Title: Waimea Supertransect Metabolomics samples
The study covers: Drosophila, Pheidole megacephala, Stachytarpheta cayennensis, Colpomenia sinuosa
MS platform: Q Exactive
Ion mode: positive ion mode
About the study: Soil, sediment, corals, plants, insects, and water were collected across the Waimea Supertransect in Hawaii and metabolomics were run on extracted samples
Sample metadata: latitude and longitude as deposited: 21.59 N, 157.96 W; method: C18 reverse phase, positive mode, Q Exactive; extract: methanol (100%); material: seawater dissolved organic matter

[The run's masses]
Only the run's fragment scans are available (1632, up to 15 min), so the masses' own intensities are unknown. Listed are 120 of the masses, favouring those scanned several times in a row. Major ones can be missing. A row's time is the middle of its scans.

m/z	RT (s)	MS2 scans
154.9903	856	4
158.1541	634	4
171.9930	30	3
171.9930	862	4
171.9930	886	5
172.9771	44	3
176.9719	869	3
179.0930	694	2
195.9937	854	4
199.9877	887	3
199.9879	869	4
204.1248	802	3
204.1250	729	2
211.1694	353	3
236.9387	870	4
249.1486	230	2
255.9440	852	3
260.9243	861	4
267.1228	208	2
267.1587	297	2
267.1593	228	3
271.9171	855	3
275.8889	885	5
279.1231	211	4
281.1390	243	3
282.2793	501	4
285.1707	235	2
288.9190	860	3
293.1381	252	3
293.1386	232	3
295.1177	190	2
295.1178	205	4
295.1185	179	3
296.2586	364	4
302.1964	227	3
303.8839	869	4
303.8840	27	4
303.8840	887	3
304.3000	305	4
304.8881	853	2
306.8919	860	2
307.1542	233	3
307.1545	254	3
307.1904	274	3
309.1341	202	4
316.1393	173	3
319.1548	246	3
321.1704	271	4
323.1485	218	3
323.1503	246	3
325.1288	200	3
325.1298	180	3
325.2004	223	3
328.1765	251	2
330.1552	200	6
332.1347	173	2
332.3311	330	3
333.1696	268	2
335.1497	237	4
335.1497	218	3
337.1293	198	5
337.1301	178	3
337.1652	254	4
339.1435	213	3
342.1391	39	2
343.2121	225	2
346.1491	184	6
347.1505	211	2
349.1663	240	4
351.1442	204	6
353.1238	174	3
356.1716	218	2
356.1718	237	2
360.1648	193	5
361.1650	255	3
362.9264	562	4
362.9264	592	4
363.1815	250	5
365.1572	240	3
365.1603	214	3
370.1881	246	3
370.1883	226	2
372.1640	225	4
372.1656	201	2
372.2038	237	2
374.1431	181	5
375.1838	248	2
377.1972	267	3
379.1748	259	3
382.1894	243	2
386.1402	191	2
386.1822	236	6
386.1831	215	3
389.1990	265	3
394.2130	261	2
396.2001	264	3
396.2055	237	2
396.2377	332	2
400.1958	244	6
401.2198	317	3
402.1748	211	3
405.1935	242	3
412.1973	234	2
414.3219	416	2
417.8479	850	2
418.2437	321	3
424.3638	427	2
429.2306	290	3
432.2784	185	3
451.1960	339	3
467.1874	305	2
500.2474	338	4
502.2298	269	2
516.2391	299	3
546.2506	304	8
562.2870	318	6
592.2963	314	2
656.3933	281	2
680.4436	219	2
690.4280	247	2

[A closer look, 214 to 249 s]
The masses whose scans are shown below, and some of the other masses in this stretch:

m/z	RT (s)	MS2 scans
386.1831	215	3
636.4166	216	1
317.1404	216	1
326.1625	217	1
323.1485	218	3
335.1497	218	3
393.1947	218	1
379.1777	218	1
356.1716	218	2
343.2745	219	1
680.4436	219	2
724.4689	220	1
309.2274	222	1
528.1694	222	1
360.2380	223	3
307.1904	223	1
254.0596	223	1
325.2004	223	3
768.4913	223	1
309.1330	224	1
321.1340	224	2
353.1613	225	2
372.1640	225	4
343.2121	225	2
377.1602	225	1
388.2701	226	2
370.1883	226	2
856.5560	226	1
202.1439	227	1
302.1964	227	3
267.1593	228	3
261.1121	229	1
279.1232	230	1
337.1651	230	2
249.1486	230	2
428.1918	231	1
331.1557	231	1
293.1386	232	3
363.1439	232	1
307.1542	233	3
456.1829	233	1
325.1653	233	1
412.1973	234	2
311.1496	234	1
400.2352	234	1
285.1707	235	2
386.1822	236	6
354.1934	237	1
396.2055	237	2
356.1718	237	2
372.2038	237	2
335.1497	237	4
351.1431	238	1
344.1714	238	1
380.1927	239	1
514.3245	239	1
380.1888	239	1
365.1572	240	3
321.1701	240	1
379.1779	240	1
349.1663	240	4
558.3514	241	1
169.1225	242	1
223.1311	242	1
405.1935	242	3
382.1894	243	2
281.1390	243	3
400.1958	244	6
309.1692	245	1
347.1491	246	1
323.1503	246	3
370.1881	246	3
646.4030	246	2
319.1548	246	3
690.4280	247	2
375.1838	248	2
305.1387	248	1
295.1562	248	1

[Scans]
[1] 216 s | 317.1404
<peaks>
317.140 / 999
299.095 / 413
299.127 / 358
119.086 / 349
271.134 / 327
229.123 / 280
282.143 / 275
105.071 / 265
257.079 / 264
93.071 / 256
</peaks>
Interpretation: Tentative composition C18H21O5+. This scan alone may not settle the call.
Annotated peaks:
- m/z 93.071 C7H9+
- m/z 105.071 C8H9+
- m/z 119.086 C9H11+ (loss of C9H10O5)
- m/z 229.123 C15H17O2+ (loss of C3H4O3)
- m/z 271.134 C17H19O3+ (loss of CH2O2)
- m/z 317.140 precursor

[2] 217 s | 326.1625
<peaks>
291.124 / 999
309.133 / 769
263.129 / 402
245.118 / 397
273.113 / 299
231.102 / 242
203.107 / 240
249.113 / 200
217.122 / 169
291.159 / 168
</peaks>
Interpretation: C16H24NO6+; most likely C16H20O6 as [M+NH4]+. No structure assigned.
Annotated peaks:
- m/z 203.107 C13H15O2+ (loss of C3H9NO4)
- m/z 217.122 C14H17O2+ (loss of C2H7NO4)
- m/z 231.102 C14H15O3+
- m/z 245.118 C15H17O3+
- m/z 249.113 C14H17O4+ (loss of C2H7NO2)
- m/z 263.129 C15H19O4+ (loss of CH5NO2)
- m/z 273.113 C16H17O4+ (loss of 2 H2O + NH3)
- m/z 291.124 C16H19O5+ (loss of H2O + NH3)
- m/z 309.133 C16H21O6+ (loss of NH3)

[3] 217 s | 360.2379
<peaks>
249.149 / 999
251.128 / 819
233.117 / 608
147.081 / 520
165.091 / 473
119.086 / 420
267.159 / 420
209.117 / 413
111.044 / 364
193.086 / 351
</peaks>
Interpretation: C18H34NO6+; most likely C18H30O6 as [M+NH4]+. No structure assigned.
Annotated peaks:
- m/z 111.044 C6H7O2+
- m/z 119.086 C9H11+
- m/z 147.081 C10H11O+
- m/z 165.091 C10H13O2+
- m/z 193.086 C11H13O3+
- m/z 249.149 C15H21O3+
- m/z 267.159 C15H23O4+

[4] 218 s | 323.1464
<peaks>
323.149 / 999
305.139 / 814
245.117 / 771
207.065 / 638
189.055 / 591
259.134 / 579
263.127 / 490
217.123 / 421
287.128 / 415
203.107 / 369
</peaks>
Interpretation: C15H24NaO6+; most likely C15H24O6 as [M+Na]+. No structure assigned. This ion alone may not settle the call.
Annotated peaks:
- m/z 203.107 C13H15O2+
- m/z 217.123 C14H17O2+
- m/z 245.117 C15H17O3+
- m/z 263.127 C13H20NaO4+ (loss of C2H4O2)
- m/z 323.149 precursor

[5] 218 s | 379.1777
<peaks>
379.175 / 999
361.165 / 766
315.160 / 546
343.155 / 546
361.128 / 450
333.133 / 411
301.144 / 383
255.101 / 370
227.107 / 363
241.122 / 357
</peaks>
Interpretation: Reads as calcium adduct ion (CaC16H34NO4Cl+).

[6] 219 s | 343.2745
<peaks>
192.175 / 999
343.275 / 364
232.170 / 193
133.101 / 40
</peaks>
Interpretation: C22H35N2O+; most likely C22H34N2O as [M+H]+. No structure assigned.
Annotated peaks:
- m/z 133.101 C10H13+
- m/z 192.175 C13H22N+ (loss of C9H13NO)
- m/z 232.170 C15H22NO+ (loss of C7H13N)
- m/z 343.275 precursor

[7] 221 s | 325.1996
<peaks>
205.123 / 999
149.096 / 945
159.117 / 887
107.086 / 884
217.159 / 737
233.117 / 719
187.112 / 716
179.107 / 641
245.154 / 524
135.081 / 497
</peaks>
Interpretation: Comes out with scan 3, and the two masses fit one molecule, C18H30O6, as [M+NH4]+ there and [M+H-H2O]+ here. The ion is then C18H29O5+.
Annotated peaks:
- m/z 107.086 C8H11+
- m/z 135.081 C9H11O+ (loss of C9H18O4)
- m/z 149.096 C10H13O+ (loss of C8H16O4)
- m/z 159.117 C12H15+ (loss of C6H14O5)
- m/z 179.107 C11H15O2+ (loss of C7H14O3)
- m/z 205.123 C13H17O2+ (loss of C5H12O3)
- m/z 217.159 C15H21O+ (loss of C3H8O4)
- m/z 245.154 C16H21O2+

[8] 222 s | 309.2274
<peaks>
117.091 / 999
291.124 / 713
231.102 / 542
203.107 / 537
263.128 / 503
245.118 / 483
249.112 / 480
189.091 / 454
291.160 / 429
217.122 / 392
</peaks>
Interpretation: C15H33O6+; most likely C15H32O6 as [M+H]+. No structure assigned. Much of the strong signal is not assigned to this ion.

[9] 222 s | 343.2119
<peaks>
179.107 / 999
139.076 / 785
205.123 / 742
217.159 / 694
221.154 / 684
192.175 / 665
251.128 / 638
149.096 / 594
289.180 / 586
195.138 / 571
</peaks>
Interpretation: Elutes with scan 3, and the two masses fit one molecule, C18H30O6, as [M+NH4]+ there and [M+H]+ here. The ion is then C18H31O6+.
Annotated peaks:
- m/z 139.076 C8H11O2+
- m/z 149.096 C10H13O+ (loss of C8H18O5)
- m/z 179.107 C11H15O2+ (loss of C7H16O4)
- m/z 195.138 C12H19O2+ (loss of C6H12O4)
- m/z 217.159 C15H21O+
- m/z 221.154 C14H21O2+ (loss of C4H10O4)
- m/z 289.180 C18H25O3+ (loss of 3 H2O)

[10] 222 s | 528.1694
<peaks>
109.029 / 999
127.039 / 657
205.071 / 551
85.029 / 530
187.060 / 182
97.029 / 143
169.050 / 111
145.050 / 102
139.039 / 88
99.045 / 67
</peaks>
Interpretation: Fragments with one fitting formula: 109.029 C6H5O2+, 99.045 C5H7O2+, 97.029 C5H5O2+, 85.029 C4H5O2+. Ranked ion formulas (unconfirmed): C23H30NO13+ 0.34; C27H30NO8S+ 0.13. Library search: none.

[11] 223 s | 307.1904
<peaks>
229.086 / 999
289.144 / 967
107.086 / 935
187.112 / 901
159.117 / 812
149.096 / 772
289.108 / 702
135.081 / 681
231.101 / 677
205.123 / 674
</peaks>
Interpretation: Appears at about the same time as scan 3, and together they fit one molecule, C18H30O6, as [M+NH4]+ there and [M+H-2H2O]+ here. That would make the ion C18H27O4+.
Annotated peaks:
- m/z 107.086 C8H11+
- m/z 135.081 C9H11O+ (loss of C9H16O3)
- m/z 149.096 C10H13O+ (loss of C8H14O3)
- m/z 159.117 C12H15+ (loss of C6H12O4)
- m/z 187.112 C13H15O+ (loss of C5H12O3)
- m/z 205.123 C13H17O2+ (loss of C5H10O2)

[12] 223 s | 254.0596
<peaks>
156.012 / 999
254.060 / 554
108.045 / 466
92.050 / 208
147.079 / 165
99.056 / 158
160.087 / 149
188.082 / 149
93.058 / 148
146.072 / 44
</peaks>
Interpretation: C10H12N3O3S+; most likely C10H11N3O3S as [M+H]+. No structure assigned.
Annotated peaks:
- m/z 92.050 C6H6N+ (loss of C4H6N2O3S)
- m/z 93.058 C6H7N+•
- m/z 99.056 C4H7N2O+ (loss of C6H5NO2S)
- m/z 108.045 C6H6NO+ (loss of C4H6N2O2S)
- m/z 146.072 C8H8N3+ (loss of C2H4O3S)
- m/z 147.079 C8H9N3+•
- m/z 156.012 C6H6NO2S+ (loss of C4H6N2O)
- m/z 160.087 C9H10N3+ (loss of CH2O3S)
- m/z 188.082 C10H10N3O+ (loss of H2O2S)
- m/z 254.060 precursor

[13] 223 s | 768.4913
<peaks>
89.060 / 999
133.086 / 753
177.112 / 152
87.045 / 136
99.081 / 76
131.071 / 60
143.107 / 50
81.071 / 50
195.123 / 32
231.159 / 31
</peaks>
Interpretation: C34H74NO17+; most likely C34H70O17 as [M+NH4]+. No structure assigned.
Annotated peaks:
- m/z 81.071 C6H9+
- m/z 87.045 C4H7O2+
- m/z 89.060 C4H9O2+
- m/z 99.081 C6H11O+
- m/z 131.071 C6H11O3+
- m/z 133.086 C6H13O3+
- m/z 143.107 C8H15O2+
- m/z 177.112 C8H17O4+
Structure candidates for C34H70O17 [M+NH4]+, most likely first:
- CCC(CO)(COCCOCCOCCOCCOCCOCCOCCO)COCCOCCOCCOCCOCCOCCOCCO (in silico), p=0.07
- CCC(COCCOCCOCCOCCO)(COCCOCCOCCOCCOCCO)COCCOCCOCCOCCOCCO (in silico), p=0.04
- something else, p=0.89

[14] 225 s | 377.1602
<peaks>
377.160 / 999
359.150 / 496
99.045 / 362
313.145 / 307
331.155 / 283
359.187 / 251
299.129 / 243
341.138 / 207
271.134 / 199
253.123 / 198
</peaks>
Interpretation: C20H25O7+; most likely C20H24O7 as [M+H]+. No structure assigned.
Annotated peaks:
- m/z 99.045 C5H7O2+
- m/z 253.123 C17H17O2+ (loss of C3H8O5)
- m/z 271.134 C17H19O3+ (loss of C3H6O4)
- m/z 299.129 C18H19O4+ (loss of C2H6O3)
- m/z 313.145 C19H21O4+ (loss of CH2O2 + H2O)
- m/z 331.155 C19H23O5+ (loss of CH2O2)
- m/z 341.138 C20H21O5+ (loss of 2 H2O)
- m/z 359.150 C20H23O6+ (loss of H2O)
- m/z 377.160 precursor
Structure candidates for C20H24O7 [M+H]+, most likely first:
- Ailanthone, C=C1C(O)C2(O)OCC34C(CC5C(C)=CC(=O)C(O)C5(C)C23)OC(=O)CC14, p=0.42
- CC1CC23OC(=O)C4C5(O)OC(C)(CC5C)C(=O)C5=CC2C(O)C1(C)OC543, p=0.04
- something else, p=0.54

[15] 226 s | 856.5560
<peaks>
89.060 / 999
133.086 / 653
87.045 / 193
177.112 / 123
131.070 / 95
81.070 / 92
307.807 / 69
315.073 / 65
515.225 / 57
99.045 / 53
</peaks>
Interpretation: Fragments with one fitting formula: 99.045 C5H7O2+, 89.060 C4H9O2+, 87.045 C4H7O2+, 81.070 C6H9+. Possible markers: 89.060 (polyethylene glycol unit). No formula scored well. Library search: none.

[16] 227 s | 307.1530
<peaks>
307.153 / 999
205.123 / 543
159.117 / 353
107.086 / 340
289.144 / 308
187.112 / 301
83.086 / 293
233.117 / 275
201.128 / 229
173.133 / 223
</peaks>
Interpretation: Neutral losses: H2O to 289.144. Ranked ion formulas (unconfirmed): C17H23O5+ 0.86. The first would be C17H22O5 as [M+H]+. If C17H23O5+: fragments: 289.144 C17H21O4+, 233.117 C14H17O3+, 205.123 C13H17O2+, 201.128 C14H17O+, 187.112 C13H15O+, 173.133 C13H17+, 159.117 C12H15+, 107.086 C8H11+, 83.086 C6H11+. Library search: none. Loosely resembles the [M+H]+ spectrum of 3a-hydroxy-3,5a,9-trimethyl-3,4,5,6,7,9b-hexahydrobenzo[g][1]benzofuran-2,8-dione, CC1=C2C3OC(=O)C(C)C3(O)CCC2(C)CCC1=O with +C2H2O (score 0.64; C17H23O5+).

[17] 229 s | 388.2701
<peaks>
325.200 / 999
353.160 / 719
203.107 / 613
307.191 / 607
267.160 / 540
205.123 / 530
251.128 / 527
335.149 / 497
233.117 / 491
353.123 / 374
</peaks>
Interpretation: C20H38NO6+; most likely C20H34O6 as [M+NH4]+. No structure assigned. Much of the strong signal is not assigned to this ion.

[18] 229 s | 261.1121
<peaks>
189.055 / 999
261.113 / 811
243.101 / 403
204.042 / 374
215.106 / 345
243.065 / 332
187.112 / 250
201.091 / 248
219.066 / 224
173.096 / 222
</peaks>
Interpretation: Composition C15H17O4+; not identified further.
Annotated peaks:
- m/z 173.096 C12H13O+ (loss of C3H4O3)
- m/z 187.112 C13H15O+ (loss of C2H2O3)
- m/z 189.055 C11H9O3+ (loss of C4H8O)
- m/z 201.091 C13H13O2+ (loss of C2H4O2)
- m/z 204.042 C11H8O4+•
- m/z 215.106 C14H15O2+ (loss of CH2O2)
- m/z 219.066 C12H11O4+ (loss of C3H6)
- m/z 261.113 precursor

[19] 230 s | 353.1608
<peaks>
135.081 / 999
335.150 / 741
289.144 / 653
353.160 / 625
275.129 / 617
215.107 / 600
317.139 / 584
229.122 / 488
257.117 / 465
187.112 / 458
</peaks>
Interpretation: C18H25O7+; most likely C18H24O7 as [M+H]+. No structure assigned. This scan alone may not settle the call.
Annotated peaks:
- m/z 135.081 C9H11O+
- m/z 187.112 C13H15O+ (loss of C5H10O6)
- m/z 215.107 C14H15O2+ (loss of C4H10O5)
- m/z 229.122 C15H17O2+ (loss of C3H8O5)
- m/z 257.117 C16H17O3+
- m/z 275.129 C16H19O4+ (loss of C2H6O3)
- m/z 289.144 C17H21O4+ (loss of CH2O2 + H2O)
- m/z 317.139 C18H21O5+ (loss of 2 H2O)
- m/z 335.150 C18H23O6+ (loss of H2O)
- m/z 353.160 precursor

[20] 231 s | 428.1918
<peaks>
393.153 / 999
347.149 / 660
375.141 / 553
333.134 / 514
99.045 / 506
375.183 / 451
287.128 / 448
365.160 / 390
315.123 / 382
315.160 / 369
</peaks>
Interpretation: C20H30NO9+; most likely C20H26O9 as [M+NH4]+. No structure assigned.
Annotated peaks:
- m/z 99.045 C5H7O2+
- m/z 287.128 C17H19O4+
- m/z 315.123 C18H19O5+
- m/z 315.160 C19H23O4+
- m/z 333.134 C18H21O6+
- m/z 347.149 C19H23O6+
- m/z 365.160 C19H25O7+ (loss of CH5NO2)

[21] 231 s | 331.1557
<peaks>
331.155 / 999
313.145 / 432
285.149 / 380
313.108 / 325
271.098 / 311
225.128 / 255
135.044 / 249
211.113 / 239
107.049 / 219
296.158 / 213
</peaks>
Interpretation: Tentative composition C19H23O5+. This scan alone may not settle the call.
Annotated peaks:
- m/z 107.049 C7H7O+
- m/z 135.044 C8H7O2+ (loss of C11H16O3)
- m/z 211.113 C15H15O+ (loss of C4H8O4)
- m/z 225.128 C16H17O+ (loss of C3H6O4)
- m/z 271.098 C16H15O4+ (loss of C3H8O)
- m/z 285.149 C18H21O3+ (loss of CH2O2)
- m/z 313.145 C19H21O4+ (loss of H2O)
- m/z 331.155 precursor

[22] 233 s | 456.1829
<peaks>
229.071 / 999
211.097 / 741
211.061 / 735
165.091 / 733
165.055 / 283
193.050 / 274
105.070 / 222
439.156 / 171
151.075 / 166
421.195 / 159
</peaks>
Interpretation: Fragments with one fitting formula: 105.070 C8H9+. No formula scored well. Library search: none.

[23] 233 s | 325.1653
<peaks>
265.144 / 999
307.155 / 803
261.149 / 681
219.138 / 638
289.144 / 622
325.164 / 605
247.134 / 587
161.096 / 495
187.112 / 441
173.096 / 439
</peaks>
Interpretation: Neutral losses: H2O to 307.155, 2 H2O to 289.144, C2H4O2 to 265.144, CH2O2 + H2O to 261.149. Ranked ion formulas (unconfirmed): C17H25O6+ 0.89. The first would be C17H24O6 as [M+H]+. If C17H25O6+: peaks explained: 307.155 C17H23O5+, 289.144 C17H21O4+, 265.144 C15H21O4+, 261.149 C16H21O3+, 247.134 C15H19O3+, 219.138 C14H19O2+, 187.112 C13H15O+, 173.096 C12H13O+, 161.096 C11H13O+. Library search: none. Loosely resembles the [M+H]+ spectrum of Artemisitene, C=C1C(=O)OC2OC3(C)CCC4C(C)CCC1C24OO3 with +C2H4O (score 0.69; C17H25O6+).

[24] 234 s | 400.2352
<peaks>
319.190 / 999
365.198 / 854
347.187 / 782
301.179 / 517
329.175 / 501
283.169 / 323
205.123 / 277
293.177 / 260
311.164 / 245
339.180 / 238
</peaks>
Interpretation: C20H34NO7+; most likely C20H30O7 as [M+NH4]+. No structure assigned.
Annotated peaks:
- m/z 205.123 C13H17O2+ (loss of C7H17NO5)
- m/z 283.169 C19H23O2+
- m/z 293.177 C17H25O4+ (loss of C3H9NO3)
- m/z 311.164 C20H23O3+
- m/z 319.190 C19H27O4+
- m/z 329.175 C20H25O4+
- m/z 339.180 C18H27O6+ (loss of C2H7NO)
- m/z 347.187 C20H27O5+ (loss of 2 H2O + NH3)
- m/z 365.198 C20H29O6+ (loss of H2O + NH3)

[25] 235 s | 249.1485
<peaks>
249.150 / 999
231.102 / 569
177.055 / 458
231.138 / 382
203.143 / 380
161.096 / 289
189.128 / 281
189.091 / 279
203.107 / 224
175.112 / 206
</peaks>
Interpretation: C15H21O3+; most likely C15H20O3 as [M+H]+. No structure assigned.
Annotated peaks:
- m/z 161.096 C11H13O+ (loss of C4H8O2)
- m/z 175.112 C12H15O+ (loss of C3H6O2)
- m/z 177.055 C10H9O3+ (loss of C5H12)
- m/z 189.091 C12H13O2+ (loss of C3H8O)
- m/z 189.128 C13H17O+ (loss of C2H4O2)
- m/z 203.107 C13H15O2+ (loss of C2H6O)
- m/z 203.143 C14H19O+ (loss of CH2O2)
- m/z 231.138 C15H19O2+ (loss of H2O)
- m/z 249.150 precursor

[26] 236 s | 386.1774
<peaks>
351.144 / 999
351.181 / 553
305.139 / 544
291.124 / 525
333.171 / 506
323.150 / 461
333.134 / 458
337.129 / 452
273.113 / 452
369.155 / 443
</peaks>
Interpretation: No formula scored well. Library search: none.

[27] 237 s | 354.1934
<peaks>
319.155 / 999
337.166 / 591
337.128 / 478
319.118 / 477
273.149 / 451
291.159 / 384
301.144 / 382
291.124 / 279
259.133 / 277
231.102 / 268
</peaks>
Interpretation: C18H28NO6+; most likely C18H24O6 as [M+NH4]+. No structure assigned.
Annotated peaks:
- m/z 259.133 C16H19O3+
- m/z 273.149 C17H21O3+
- m/z 291.124 C16H19O5+
- m/z 291.159 C17H23O4+ (loss of CH5NO2)
- m/z 301.144 C18H21O4+ (loss of 2 H2O + NH3)
- m/z 319.155 C18H23O5+ (loss of H2O + NH3)
- m/z 337.166 C18H25O6+ (loss of NH3)

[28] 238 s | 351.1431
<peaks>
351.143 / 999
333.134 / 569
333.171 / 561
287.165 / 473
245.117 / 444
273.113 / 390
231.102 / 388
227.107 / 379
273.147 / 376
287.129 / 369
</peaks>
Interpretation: C18H23O7+; most likely C18H22O7 as [M+H]+. No structure assigned.
Annotated peaks:
- m/z 227.107 C15H15O2+ (loss of C3H8O5)
- m/z 231.102 C14H15O3+ (loss of C4H8O4)
- m/z 273.113 C16H17O4+ (loss of C2H6O3)
- m/z 287.129 C17H19O4+ (loss of CH2O2 + H2O)
- m/z 333.134 C18H21O6+ (loss of H2O)
- m/z 351.143 precursor

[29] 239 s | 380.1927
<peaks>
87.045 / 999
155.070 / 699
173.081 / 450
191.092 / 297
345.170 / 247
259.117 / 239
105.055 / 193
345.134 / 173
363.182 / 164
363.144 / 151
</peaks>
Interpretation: Fragments with one fitting formula: 105.055 C4H9O3+, 87.045 C4H7O2+. No formula scored well. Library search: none.

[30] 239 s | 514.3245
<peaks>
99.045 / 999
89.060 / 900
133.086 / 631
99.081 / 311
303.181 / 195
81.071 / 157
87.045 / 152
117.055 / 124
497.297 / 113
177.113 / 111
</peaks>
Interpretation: C23H48NO11+; most likely C23H44O11 as [M+NH4]+. No structure assigned.
Annotated peaks:
- m/z 81.071 C6H9+
- m/z 87.045 C4H7O2+
- m/z 89.060 C4H9O2+
- m/z 99.045 C5H7O2+
- m/z 99.081 C6H11O+
- m/z 117.055 C5H9O3+
- m/z 133.086 C6H13O3+
- m/z 177.113 C8H17O4+
- m/z 497.297 C23H45O11+ (loss of NH3)

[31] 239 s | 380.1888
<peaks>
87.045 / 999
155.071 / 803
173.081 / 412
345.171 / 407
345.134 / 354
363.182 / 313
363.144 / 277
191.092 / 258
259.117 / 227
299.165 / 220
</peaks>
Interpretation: Fragments with one fitting formula: 87.045 C4H7O2+. No formula scored well. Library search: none.

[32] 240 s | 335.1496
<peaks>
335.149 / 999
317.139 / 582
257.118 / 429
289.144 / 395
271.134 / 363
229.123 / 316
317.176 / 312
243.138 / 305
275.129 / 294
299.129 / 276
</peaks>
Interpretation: Composition C18H23O6+; not identified further.
Annotated peaks:
- m/z 229.123 C15H17O2+ (loss of C3H6O4)
- m/z 243.138 C16H19O2+ (loss of C2H4O4)
- m/z 257.118 C16H17O3+ (loss of C2H6O3)
- m/z 271.134 C17H19O3+ (loss of CH2O2 + H2O)
- m/z 275.129 C16H19O4+ (loss of C2H4O2)
- m/z 289.144 C17H21O4+ (loss of CH2O2)
- m/z 299.129 C18H19O4+ (loss of 2 H2O)
- m/z 317.139 C18H21O5+ (loss of H2O)
- m/z 335.149 precursor

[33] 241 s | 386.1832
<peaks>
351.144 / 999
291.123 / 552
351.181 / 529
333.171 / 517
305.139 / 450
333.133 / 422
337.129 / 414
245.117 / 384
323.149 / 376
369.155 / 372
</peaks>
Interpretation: C18H28NO8+; most likely C18H24O8 as [M+NH4]+. No structure assigned.
Annotated peaks:
- m/z 245.117 C15H17O3+
- m/z 291.123 C16H19O5+
- m/z 305.139 C17H21O5+
- m/z 323.149 C17H23O6+ (loss of CH5NO2)
- m/z 333.133 C18H21O6+ (loss of 2 H2O + NH3)
- m/z 337.129 C17H21O7+
- m/z 351.144 C18H23O7+ (loss of H2O + NH3)
- m/z 369.155 C18H25O8+ (loss of NH3)

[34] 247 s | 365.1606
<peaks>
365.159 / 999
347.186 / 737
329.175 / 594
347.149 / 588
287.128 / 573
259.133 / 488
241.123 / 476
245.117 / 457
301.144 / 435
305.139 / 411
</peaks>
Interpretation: C19H25O7+; most likely C19H24O7 as [M+H]+. No structure assigned.
Annotated peaks:
- m/z 241.123 C16H17O2+ (loss of C3H8O5)
- m/z 259.133 C16H19O3+ (loss of C3H6O4)
- m/z 287.128 C17H19O4+ (loss of C2H6O3)
- m/z 301.144 C18H21O4+ (loss of CH2O2 + H2O)
- m/z 305.139 C17H21O5+ (loss of C2H4O2)
- m/z 347.149 C19H23O6+ (loss of H2O)
- m/z 365.159 precursor

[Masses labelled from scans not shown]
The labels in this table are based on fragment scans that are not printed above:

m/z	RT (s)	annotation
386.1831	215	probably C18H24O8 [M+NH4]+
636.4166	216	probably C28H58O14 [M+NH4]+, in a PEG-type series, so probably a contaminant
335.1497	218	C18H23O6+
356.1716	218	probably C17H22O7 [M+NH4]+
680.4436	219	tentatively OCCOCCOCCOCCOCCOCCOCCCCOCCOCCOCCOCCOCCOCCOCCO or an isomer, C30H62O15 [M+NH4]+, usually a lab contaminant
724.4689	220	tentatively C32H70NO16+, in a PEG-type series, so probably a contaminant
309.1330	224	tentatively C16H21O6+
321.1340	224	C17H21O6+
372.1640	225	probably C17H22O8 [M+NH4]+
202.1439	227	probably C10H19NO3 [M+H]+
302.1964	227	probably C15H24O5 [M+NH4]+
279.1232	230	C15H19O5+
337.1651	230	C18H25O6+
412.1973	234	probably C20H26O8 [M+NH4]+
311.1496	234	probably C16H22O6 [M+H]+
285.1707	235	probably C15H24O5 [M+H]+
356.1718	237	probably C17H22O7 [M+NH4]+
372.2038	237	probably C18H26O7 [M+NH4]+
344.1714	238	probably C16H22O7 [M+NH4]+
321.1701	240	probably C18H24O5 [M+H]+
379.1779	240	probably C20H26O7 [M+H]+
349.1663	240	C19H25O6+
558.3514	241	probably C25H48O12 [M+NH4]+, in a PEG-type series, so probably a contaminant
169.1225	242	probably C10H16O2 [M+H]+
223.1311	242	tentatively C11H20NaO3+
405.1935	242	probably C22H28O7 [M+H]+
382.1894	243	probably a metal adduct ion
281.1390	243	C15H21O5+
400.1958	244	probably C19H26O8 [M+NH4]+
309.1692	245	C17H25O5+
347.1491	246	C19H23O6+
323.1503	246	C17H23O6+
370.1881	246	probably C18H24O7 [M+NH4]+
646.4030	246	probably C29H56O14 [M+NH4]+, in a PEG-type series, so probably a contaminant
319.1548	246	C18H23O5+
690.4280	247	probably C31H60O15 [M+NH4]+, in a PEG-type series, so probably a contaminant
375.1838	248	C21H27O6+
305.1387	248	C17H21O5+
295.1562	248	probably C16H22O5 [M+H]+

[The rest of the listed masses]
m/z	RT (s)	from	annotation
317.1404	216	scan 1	tentatively C18H21O5+
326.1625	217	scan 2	probably C16H20O6 [M+NH4]+
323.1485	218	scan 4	probably C15H24O6 [M+Na]+
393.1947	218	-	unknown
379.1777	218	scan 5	probably a calcium adduct ion
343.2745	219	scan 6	probably C22H34N2O [M+H]+
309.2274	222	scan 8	probably C15H32O6 [M+H]+ (the spectrum may be mixed)
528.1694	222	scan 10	unknown
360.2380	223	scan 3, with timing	probably [M+NH4]+ of the molecule that gives 343.2121 (C18H30O6)
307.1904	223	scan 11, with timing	probably [M+H-2H2O]+ of the molecule that gives 343.2121 (C18H30O6)
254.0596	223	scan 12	probably C10H11N3O3S [M+H]+
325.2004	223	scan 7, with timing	probably [M+H-H2O]+ of the molecule that gives 343.2121 (C18H30O6)
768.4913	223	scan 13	probably C34H70O17 [M+NH4]+
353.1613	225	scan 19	probably C18H24O7 [M+H]+
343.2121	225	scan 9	probably C18H30O6 [M+H]+
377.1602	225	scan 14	probably C20H24O7 [M+H]+
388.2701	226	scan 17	probably C20H34O6 [M+NH4]+ (the spectrum may be mixed)
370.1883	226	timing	probably [M+NH4]+ of the molecule that gives 353.1613 (C18H24O7)
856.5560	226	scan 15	unknown
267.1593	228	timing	probably [M+H-H2O]+ of the molecule that gives 302.1964 (C15H24O5)
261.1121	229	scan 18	C15H17O4+
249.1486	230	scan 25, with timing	probably [M+H-2H2O]+ of the molecule that gives 285.1707 (C15H24O5)
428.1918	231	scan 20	probably C20H26O9 [M+NH4]+
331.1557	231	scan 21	tentatively C19H23O5+
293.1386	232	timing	probably [M+H-H2O]+ of the molecule that gives 311.1496 (C16H22O6)
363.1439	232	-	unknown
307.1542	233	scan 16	unknown
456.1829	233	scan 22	unknown
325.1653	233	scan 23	unknown
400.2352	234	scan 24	probably C20H30O7 [M+NH4]+
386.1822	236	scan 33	probably C18H24O8 [M+NH4]+
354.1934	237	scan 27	probably C18H24O6 [M+NH4]+
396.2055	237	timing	probably [M+NH4]+ of the molecule that gives 379.1779 (C20H26O7)
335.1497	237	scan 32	C18H23O6+
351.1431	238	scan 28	probably C18H22O7 [M+H]+
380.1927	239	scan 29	unknown
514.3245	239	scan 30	probably C23H44O11 [M+NH4]+, in a PEG-type series, so probably a contaminant
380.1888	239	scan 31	unknown
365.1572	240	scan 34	probably C19H24O7 [M+H]+

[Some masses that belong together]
- At 225 s, 2 masses probably come from one molecule, C18H24O7: 353.1613 [M+H]+ and 370.1883 [M+NH4]+.
- At 225 s, 4 masses probably come from one molecule, C18H30O6: 343.2121 [M+H]+, 360.2380 [M+NH4]+, 325.2004 [M+H-H2O]+ and 307.1904 [M+H-2H2O]+.
- At 227 s, 2 masses probably come from one molecule, C15H24O5: 302.1964 [M+NH4]+ and 267.1593 [M+H-H2O]+.
- At 234 s, 2 masses probably come from one molecule, C16H22O6: 311.1496 [M+H]+ and 293.1386 [M+H-H2O]+.
- At 235 s, 2 masses probably come from one molecule, C15H24O5: 285.1707 [M+H]+ and 249.1486 [M+H-2H2O]+.
- At 240 s, 2 masses probably come from one molecule, C20H26O7: 379.1779 [M+H]+ and 396.2055 [M+NH4]+.